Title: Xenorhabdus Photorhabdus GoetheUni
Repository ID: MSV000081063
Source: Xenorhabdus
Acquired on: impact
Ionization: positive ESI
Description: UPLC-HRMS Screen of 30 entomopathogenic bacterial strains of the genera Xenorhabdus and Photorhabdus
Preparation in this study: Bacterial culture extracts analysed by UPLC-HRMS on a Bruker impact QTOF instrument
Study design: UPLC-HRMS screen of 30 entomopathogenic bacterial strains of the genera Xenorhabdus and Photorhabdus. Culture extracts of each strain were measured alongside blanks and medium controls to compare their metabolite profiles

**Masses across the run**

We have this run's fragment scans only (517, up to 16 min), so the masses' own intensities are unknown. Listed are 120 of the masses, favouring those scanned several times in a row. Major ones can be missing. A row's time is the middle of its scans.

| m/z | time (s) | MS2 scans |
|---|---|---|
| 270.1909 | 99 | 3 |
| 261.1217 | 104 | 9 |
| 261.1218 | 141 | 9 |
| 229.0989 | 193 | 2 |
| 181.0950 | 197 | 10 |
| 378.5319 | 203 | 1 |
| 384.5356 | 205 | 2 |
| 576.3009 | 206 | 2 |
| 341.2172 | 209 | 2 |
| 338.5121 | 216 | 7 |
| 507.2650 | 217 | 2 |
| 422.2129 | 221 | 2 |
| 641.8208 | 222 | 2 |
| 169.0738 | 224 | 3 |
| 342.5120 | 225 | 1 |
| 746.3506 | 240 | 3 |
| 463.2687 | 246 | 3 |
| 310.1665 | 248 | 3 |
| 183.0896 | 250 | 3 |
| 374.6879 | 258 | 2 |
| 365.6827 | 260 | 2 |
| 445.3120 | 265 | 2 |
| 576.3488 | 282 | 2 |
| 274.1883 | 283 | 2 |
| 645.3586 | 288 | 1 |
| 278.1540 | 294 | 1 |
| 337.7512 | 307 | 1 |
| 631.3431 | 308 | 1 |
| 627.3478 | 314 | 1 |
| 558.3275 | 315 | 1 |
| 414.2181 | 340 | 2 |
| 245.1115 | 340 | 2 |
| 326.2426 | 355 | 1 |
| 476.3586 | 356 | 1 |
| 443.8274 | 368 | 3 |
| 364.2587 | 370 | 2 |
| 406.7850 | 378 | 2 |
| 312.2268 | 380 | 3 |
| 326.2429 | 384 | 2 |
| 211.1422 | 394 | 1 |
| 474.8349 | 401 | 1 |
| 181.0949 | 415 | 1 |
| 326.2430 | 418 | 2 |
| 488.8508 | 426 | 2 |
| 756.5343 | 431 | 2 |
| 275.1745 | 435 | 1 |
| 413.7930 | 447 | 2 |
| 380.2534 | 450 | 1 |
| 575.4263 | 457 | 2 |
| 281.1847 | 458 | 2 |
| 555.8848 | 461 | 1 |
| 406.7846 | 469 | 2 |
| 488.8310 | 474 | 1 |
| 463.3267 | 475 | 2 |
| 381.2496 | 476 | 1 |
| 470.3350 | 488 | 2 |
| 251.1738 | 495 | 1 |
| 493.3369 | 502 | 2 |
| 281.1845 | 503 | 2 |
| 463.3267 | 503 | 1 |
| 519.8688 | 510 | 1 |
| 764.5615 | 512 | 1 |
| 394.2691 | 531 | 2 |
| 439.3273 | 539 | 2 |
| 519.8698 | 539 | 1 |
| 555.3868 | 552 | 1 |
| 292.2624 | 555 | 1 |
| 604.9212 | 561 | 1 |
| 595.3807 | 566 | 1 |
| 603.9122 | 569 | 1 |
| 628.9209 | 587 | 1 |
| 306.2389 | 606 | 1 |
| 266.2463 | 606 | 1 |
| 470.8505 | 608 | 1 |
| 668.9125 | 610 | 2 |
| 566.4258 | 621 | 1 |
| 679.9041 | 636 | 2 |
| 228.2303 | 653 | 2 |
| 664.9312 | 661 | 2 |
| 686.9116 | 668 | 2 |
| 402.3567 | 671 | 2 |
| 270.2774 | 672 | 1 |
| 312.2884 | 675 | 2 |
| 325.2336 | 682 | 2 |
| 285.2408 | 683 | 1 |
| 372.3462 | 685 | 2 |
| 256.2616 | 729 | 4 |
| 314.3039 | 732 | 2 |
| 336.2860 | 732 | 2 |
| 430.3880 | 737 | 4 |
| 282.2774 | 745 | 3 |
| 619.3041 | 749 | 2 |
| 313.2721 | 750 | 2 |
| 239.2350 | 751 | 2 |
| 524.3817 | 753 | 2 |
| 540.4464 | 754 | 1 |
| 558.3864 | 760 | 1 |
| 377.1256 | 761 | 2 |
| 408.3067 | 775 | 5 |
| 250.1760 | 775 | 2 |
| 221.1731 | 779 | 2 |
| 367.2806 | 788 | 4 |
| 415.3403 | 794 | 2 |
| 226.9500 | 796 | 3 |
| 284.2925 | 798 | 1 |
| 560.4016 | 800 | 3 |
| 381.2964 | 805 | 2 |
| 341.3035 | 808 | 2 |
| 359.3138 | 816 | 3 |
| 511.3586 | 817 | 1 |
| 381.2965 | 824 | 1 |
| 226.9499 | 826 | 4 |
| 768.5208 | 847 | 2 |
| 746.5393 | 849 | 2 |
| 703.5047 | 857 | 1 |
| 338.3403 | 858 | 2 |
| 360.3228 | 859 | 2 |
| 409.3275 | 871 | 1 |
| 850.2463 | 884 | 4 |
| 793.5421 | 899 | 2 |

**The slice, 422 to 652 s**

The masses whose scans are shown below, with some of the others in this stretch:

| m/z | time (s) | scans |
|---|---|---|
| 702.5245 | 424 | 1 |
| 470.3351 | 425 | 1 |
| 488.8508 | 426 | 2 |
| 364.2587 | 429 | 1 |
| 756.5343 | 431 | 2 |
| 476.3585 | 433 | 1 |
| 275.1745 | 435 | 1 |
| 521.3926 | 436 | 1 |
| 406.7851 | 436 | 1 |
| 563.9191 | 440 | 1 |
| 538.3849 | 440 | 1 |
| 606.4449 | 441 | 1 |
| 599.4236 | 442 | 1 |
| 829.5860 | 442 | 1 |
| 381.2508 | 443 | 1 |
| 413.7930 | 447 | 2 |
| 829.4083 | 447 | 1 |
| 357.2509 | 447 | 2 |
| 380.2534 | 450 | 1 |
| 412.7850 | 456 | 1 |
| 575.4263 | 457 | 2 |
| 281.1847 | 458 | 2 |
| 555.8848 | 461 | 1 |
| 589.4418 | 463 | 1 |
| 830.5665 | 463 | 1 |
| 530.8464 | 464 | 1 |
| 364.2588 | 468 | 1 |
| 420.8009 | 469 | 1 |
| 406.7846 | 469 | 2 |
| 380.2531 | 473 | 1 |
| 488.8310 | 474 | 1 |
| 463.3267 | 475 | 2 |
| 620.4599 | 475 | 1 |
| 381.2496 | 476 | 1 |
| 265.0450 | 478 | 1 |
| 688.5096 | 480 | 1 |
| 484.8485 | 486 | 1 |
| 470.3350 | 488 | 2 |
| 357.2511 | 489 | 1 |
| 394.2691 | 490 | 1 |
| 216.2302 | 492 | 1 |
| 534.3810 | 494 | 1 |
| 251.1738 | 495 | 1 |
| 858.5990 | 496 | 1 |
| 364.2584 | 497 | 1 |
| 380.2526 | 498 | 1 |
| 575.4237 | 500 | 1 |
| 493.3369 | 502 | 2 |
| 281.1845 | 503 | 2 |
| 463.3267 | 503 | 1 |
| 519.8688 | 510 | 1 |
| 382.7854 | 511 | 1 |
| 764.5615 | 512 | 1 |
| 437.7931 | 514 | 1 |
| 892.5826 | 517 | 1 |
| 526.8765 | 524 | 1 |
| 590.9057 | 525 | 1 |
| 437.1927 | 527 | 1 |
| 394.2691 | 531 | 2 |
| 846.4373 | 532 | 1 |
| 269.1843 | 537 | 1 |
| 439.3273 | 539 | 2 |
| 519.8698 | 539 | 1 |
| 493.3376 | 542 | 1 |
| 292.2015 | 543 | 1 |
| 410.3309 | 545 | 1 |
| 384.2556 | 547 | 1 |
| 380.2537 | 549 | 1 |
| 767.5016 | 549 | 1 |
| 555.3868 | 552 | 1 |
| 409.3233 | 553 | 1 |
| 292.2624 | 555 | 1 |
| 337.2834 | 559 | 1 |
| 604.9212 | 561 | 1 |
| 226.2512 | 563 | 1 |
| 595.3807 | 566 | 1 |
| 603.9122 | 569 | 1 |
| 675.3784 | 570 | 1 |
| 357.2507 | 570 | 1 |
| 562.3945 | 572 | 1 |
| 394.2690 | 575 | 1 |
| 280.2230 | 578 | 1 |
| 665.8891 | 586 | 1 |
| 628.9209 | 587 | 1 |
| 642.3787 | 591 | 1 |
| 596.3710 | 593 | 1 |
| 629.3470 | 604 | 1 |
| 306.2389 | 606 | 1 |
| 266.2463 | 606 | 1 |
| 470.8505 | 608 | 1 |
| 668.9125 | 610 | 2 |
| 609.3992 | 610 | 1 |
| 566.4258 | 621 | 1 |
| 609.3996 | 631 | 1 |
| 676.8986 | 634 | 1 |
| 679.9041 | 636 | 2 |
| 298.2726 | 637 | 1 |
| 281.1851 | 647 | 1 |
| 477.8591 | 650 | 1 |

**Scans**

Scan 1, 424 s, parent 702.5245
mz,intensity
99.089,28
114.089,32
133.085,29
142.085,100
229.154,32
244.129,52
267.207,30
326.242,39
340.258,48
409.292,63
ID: By mass alone: 99.089 C5H11N2+. Formula: undetermined. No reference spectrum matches.

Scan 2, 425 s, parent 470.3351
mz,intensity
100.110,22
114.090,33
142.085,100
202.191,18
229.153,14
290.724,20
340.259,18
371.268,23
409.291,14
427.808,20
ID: By mass alone: 100.110 C6H14N+. Formula: undetermined. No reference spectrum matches.

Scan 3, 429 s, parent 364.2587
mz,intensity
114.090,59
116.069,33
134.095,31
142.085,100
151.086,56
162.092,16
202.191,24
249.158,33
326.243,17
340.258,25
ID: By mass alone: 116.069 C5H10NO2+. Candidate ion formulas, none certain: C20H34N3O3+ 0.45; C18H39NO4P+ 0.09. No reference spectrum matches.

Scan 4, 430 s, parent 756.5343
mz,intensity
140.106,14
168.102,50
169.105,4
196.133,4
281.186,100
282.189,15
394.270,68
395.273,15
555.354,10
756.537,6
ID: Candidate ion formulas, none certain: C43H75NNaO8+ 0.12. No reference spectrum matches.

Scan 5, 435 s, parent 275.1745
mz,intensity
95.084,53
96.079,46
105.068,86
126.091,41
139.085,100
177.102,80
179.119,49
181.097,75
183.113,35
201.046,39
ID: Candidate ion formulas, none certain: C16H23N2O2+ 0.48. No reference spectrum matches.

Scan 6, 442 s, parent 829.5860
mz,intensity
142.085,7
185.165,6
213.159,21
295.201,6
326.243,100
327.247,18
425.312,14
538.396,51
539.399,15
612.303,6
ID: Ion C44H77N8O7+, likely [M+H]+ of C44H76N8O7; structure open. Estimated probability 0.81. Likely class: Carboxylic acids and derivatives.
Assigned peaks:
  185.165 = C10H21N2O+
  142.085 = C7H12NO2+

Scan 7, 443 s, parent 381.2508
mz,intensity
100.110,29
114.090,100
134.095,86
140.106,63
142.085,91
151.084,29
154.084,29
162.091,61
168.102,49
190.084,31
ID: By mass alone: 100.110 C6H14N+. Candidate ion formulas, none certain: C24H33N2O2+ 0.35. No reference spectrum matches.

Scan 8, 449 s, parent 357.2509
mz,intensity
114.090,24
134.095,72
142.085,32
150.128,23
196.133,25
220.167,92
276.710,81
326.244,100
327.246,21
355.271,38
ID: By mass alone: 150.128 C10H16N+. Formula: undetermined. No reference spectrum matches.

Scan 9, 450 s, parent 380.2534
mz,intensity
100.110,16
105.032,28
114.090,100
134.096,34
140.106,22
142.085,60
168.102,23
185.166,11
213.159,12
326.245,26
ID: By mass alone: 134.096 C9H12N+, 100.110 C6H14N+. Candidate ion formulas, none certain: C20H34N3O4+ 0.39. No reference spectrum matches.

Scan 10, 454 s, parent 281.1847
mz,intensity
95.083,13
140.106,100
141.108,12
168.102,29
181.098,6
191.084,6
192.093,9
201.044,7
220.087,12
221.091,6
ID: Best ion formula, uncertain: C15H25N2O3+. Estimated probability 0.75.
Assigned peaks:
  181.098 = C14H13+
  168.102 = C9H14NO2+
  140.106 = C8H14NO+
  95.083 = C7H11+

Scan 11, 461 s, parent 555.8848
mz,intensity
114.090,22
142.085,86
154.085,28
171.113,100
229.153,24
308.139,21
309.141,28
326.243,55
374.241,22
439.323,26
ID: Formula: undetermined. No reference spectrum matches.

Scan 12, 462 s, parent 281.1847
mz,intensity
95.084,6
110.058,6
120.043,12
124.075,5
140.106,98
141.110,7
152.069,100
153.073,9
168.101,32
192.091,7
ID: Best ion formula, uncertain: C15H25N2O3+. Estimated probability 0.81.
Assigned peaks:
  168.101 = C9H14NO2+
  152.069 = C8H10NO2+
  140.106 = C8H14NO+
  124.075 = C7H10NO+
  120.043 = C7H6NO+
  110.058 = C6H8NO+
  95.084 = C7H11+

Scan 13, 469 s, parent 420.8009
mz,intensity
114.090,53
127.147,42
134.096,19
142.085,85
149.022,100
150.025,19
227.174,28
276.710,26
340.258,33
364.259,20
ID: By mass alone: 127.147 C9H19+. Formula: undetermined. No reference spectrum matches.

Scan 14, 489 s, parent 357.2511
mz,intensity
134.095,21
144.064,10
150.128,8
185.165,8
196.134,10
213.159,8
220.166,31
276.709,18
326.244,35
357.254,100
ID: Candidate ion formulas, none certain: C22H33N2O2+ 0.25. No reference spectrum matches.

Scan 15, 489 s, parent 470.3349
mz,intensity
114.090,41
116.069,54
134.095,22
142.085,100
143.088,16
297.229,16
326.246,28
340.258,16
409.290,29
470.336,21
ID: By mass alone: 116.069 C5H10NO2+. Formula: undetermined. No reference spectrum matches.

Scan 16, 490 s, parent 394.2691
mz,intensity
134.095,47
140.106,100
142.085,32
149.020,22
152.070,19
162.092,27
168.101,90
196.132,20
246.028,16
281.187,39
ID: Candidate ion formulas, none certain: C21H36N3O4+ 0.13. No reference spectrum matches.

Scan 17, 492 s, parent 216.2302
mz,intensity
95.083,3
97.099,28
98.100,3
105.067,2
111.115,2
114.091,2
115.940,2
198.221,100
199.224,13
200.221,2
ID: Ion C13H30NO+, likely [M+H]+ of C13H29NO; structure open. A better scan would help confirm this. Estimated probability 0.77.
Assigned peaks:
  198.221 = C13H28N+ (loss of H2O)
  97.099 = C7H13+

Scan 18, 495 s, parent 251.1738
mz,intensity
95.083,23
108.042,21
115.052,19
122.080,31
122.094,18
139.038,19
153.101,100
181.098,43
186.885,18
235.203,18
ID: Ion C14H23N2O2+, likely [M+H]+ of C14H22N2O2; structure open. A better scan would help confirm this. Estimated probability 0.80.
Assigned peaks:
  153.101 = C8H13N2O+ (loss of C6H10O)
  122.094 = C8H12N+
  115.052 = C9H7+
  108.042 = C6H6NO+

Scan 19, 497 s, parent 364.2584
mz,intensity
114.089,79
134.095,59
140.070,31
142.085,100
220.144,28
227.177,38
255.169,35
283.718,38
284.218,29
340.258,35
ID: Best ion formula, uncertain: C20H34N3O3+. Another ion of the same compound would help confirm this. Estimated probability 0.51.
Assigned peaks:
  284.218 = C16H30NO3+ (loss of C4H4N2)
  227.177 = C17H23+
  220.144 = C12H18N3O+
  142.085 = C7H12NO2+
  140.070 = C7H10NO2+
  134.095 = C9H12N+
  114.089 = C6H12NO+

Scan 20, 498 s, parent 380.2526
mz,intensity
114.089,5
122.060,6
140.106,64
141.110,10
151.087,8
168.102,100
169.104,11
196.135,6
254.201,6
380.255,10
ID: Best ion formula, uncertain: C20H34N3O4+. Estimated probability 0.65.
Assigned peaks:
  168.102 = C9H14NO2+
  140.106 = C8H14NO+
  122.060 = C7H8NO+
  114.089 = C6H12NO+

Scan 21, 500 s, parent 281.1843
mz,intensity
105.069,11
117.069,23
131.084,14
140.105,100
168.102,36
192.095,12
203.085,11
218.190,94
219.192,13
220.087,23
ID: Ion C15H25N2O3+, likely [M+H]+ of C15H24N2O3; structure open. Estimated probability 0.73.
Assigned peaks:
  168.102 = C9H14NO2+
  140.105 = C8H14NO+
  131.084 = C10H11+
  117.069 = C9H9+
  105.069 = C8H9+

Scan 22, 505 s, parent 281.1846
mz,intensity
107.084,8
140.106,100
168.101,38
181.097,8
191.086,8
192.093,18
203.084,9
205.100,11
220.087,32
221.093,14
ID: Best ion formula, uncertain: C15H25N2O3+. Estimated probability 0.61.
Assigned peaks:
  181.097 = C9H13N2O2+
  168.101 = C9H14NO2+
  140.106 = C8H14NO+
  107.084 = C8H11+

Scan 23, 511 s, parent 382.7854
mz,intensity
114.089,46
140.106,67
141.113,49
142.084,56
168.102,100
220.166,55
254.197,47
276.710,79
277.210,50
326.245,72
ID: Formula: undetermined. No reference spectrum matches.

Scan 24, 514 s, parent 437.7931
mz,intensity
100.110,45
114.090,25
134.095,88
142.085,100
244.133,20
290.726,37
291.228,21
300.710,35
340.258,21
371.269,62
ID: By mass alone: 100.110 C6H14N+. Formula: undetermined. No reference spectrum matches.

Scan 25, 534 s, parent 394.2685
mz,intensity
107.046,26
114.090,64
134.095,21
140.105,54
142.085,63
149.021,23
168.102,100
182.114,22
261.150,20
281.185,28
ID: Formula: undetermined. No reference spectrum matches.

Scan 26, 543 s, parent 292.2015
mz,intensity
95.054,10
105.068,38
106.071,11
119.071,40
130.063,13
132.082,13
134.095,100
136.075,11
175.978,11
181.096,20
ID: Candidate ion formulas, none certain: C16H26N3O2+ 0.17. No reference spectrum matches.

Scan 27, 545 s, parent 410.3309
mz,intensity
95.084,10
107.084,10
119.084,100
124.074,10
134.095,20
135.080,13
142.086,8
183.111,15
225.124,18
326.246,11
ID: Formula: undetermined. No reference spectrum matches.

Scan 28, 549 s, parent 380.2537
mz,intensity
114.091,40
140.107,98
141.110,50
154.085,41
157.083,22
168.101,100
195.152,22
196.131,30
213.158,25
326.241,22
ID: Formula: undetermined. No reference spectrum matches.

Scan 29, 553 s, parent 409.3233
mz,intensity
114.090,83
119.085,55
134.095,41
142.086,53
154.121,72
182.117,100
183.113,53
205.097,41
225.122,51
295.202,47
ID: Formula: undetermined. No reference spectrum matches.

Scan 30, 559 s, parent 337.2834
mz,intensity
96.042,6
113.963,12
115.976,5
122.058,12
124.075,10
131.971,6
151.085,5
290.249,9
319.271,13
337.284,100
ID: Precursor loses H2O to 319.271. Formula: undetermined. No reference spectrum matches.

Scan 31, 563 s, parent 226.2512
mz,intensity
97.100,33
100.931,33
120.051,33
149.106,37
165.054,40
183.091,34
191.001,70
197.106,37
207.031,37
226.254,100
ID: Best ion formula, uncertain: C15H32N+. A better scan would help confirm this. Much of the strong signal is not assigned to this ion.

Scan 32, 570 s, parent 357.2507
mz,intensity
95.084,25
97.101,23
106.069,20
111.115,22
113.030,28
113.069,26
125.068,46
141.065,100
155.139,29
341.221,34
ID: By mass alone: 111.115 C8H15+, 97.101 C7H13+. Formula: undetermined. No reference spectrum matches.

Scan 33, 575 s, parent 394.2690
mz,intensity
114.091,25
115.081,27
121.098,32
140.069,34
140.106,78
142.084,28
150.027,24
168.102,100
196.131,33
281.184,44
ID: Candidate ion formulas, none certain: C21H36N3O4+ 0.17. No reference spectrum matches.

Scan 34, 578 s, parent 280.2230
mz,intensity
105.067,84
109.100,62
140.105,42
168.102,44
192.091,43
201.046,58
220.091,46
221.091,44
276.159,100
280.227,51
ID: Formula: undetermined. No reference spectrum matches.

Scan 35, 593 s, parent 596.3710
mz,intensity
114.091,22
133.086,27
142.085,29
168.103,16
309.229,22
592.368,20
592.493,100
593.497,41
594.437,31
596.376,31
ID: Formula: undetermined. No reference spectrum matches.

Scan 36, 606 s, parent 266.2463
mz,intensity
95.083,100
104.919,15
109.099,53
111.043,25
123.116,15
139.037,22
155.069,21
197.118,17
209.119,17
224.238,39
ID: Best ion formula, uncertain: C17H32NO+.

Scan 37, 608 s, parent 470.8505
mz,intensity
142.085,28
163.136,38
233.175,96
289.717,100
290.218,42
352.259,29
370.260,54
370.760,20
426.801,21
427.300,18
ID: Formula: undetermined. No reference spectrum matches.

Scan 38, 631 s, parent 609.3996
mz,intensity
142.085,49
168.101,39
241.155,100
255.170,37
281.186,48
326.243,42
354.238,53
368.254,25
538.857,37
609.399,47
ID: Formula: undetermined. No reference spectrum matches.

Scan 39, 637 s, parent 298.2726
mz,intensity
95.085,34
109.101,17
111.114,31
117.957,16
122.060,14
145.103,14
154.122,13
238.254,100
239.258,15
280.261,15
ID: Best ion formula, uncertain: C18H36NO2+.

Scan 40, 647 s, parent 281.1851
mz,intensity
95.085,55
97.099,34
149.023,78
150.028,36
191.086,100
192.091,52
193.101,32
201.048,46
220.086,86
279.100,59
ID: By mass alone: 97.099 C7H13+. Formula: undetermined. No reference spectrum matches.

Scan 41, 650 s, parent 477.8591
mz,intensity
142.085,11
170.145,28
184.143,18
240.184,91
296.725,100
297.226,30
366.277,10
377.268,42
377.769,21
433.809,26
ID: Formula: undetermined. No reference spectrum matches.

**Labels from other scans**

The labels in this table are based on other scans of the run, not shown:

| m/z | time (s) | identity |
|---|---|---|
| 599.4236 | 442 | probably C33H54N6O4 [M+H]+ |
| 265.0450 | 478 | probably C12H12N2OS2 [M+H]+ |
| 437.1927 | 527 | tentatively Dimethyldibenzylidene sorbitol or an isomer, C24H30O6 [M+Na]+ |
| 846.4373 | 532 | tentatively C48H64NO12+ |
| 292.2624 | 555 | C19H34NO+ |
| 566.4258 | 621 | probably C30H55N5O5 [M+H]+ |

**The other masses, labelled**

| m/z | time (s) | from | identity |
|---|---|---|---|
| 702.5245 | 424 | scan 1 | unassigned |
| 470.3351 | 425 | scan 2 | unassigned |
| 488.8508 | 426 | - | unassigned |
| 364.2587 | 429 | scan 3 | unassigned |
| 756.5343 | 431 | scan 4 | unassigned |
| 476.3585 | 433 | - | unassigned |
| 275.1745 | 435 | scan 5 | unassigned |
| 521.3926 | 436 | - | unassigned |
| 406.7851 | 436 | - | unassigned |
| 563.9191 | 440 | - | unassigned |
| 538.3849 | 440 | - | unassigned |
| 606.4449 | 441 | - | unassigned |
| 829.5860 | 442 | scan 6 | probably C44H76N8O7 [M+H]+ |
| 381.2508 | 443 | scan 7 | unassigned |
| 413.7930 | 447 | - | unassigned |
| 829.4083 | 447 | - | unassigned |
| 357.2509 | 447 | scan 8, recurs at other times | unassigned (perhaps background, or a peak's tail) |
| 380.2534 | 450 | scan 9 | unassigned |
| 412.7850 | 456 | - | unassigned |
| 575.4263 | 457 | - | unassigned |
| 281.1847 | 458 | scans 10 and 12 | tentatively C15H25N2O3+ |
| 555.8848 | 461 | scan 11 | unassigned |
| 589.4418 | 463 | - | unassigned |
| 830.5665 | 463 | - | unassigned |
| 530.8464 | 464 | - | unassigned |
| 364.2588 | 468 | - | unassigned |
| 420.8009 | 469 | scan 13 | unassigned |
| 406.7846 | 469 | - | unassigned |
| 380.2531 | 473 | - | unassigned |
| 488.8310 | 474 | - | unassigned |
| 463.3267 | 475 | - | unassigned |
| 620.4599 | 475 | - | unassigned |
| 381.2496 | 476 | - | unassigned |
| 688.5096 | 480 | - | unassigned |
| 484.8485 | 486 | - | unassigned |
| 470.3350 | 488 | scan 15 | unassigned |
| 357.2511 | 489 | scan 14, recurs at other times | unassigned (perhaps background, or a peak's tail) |
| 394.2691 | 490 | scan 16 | unassigned |
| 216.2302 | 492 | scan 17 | probably C13H29NO [M+H]+ |
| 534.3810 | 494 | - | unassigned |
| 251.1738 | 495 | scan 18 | probably C14H22N2O2 [M+H]+ |
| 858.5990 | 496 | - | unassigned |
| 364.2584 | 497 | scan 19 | tentatively C20H34N3O3+ |
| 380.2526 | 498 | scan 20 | tentatively C20H34N3O4+ |
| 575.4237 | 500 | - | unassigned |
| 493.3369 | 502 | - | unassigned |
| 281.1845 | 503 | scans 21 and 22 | probably C15H24N2O3 [M+H]+ |
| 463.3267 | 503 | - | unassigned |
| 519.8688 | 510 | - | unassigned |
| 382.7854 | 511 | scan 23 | unassigned |
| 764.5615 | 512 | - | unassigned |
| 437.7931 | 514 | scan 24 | unassigned |
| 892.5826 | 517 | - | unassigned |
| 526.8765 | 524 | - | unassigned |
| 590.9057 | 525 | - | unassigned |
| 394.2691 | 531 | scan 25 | unassigned |
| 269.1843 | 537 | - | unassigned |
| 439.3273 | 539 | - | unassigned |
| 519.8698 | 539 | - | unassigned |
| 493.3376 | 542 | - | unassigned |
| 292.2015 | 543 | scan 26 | unassigned |
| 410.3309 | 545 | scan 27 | unassigned |
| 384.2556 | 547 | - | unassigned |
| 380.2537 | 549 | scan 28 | unassigned |
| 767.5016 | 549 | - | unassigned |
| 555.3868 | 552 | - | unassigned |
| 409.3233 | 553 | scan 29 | unassigned |
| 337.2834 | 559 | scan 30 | unassigned |
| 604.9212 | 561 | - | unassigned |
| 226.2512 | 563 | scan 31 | tentatively C15H32N+ (the spectrum may be mixed) |
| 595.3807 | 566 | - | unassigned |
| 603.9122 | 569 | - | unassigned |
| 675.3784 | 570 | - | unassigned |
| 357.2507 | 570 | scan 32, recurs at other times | unassigned (perhaps background, or a peak's tail) |
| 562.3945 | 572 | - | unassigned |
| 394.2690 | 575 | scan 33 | unassigned |
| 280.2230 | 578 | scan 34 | unassigned |
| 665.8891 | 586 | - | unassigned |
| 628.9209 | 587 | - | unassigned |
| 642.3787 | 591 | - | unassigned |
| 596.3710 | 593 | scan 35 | unassigned |
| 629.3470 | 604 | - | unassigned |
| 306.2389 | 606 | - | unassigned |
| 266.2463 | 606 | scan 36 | tentatively C17H32NO+ |
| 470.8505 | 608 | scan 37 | unassigned |
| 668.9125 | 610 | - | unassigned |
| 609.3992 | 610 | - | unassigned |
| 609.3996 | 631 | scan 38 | unassigned |
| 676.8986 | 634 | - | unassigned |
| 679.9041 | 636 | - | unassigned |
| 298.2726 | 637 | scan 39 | tentatively C18H36NO2+ |
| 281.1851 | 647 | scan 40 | unassigned |
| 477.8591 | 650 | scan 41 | unassigned |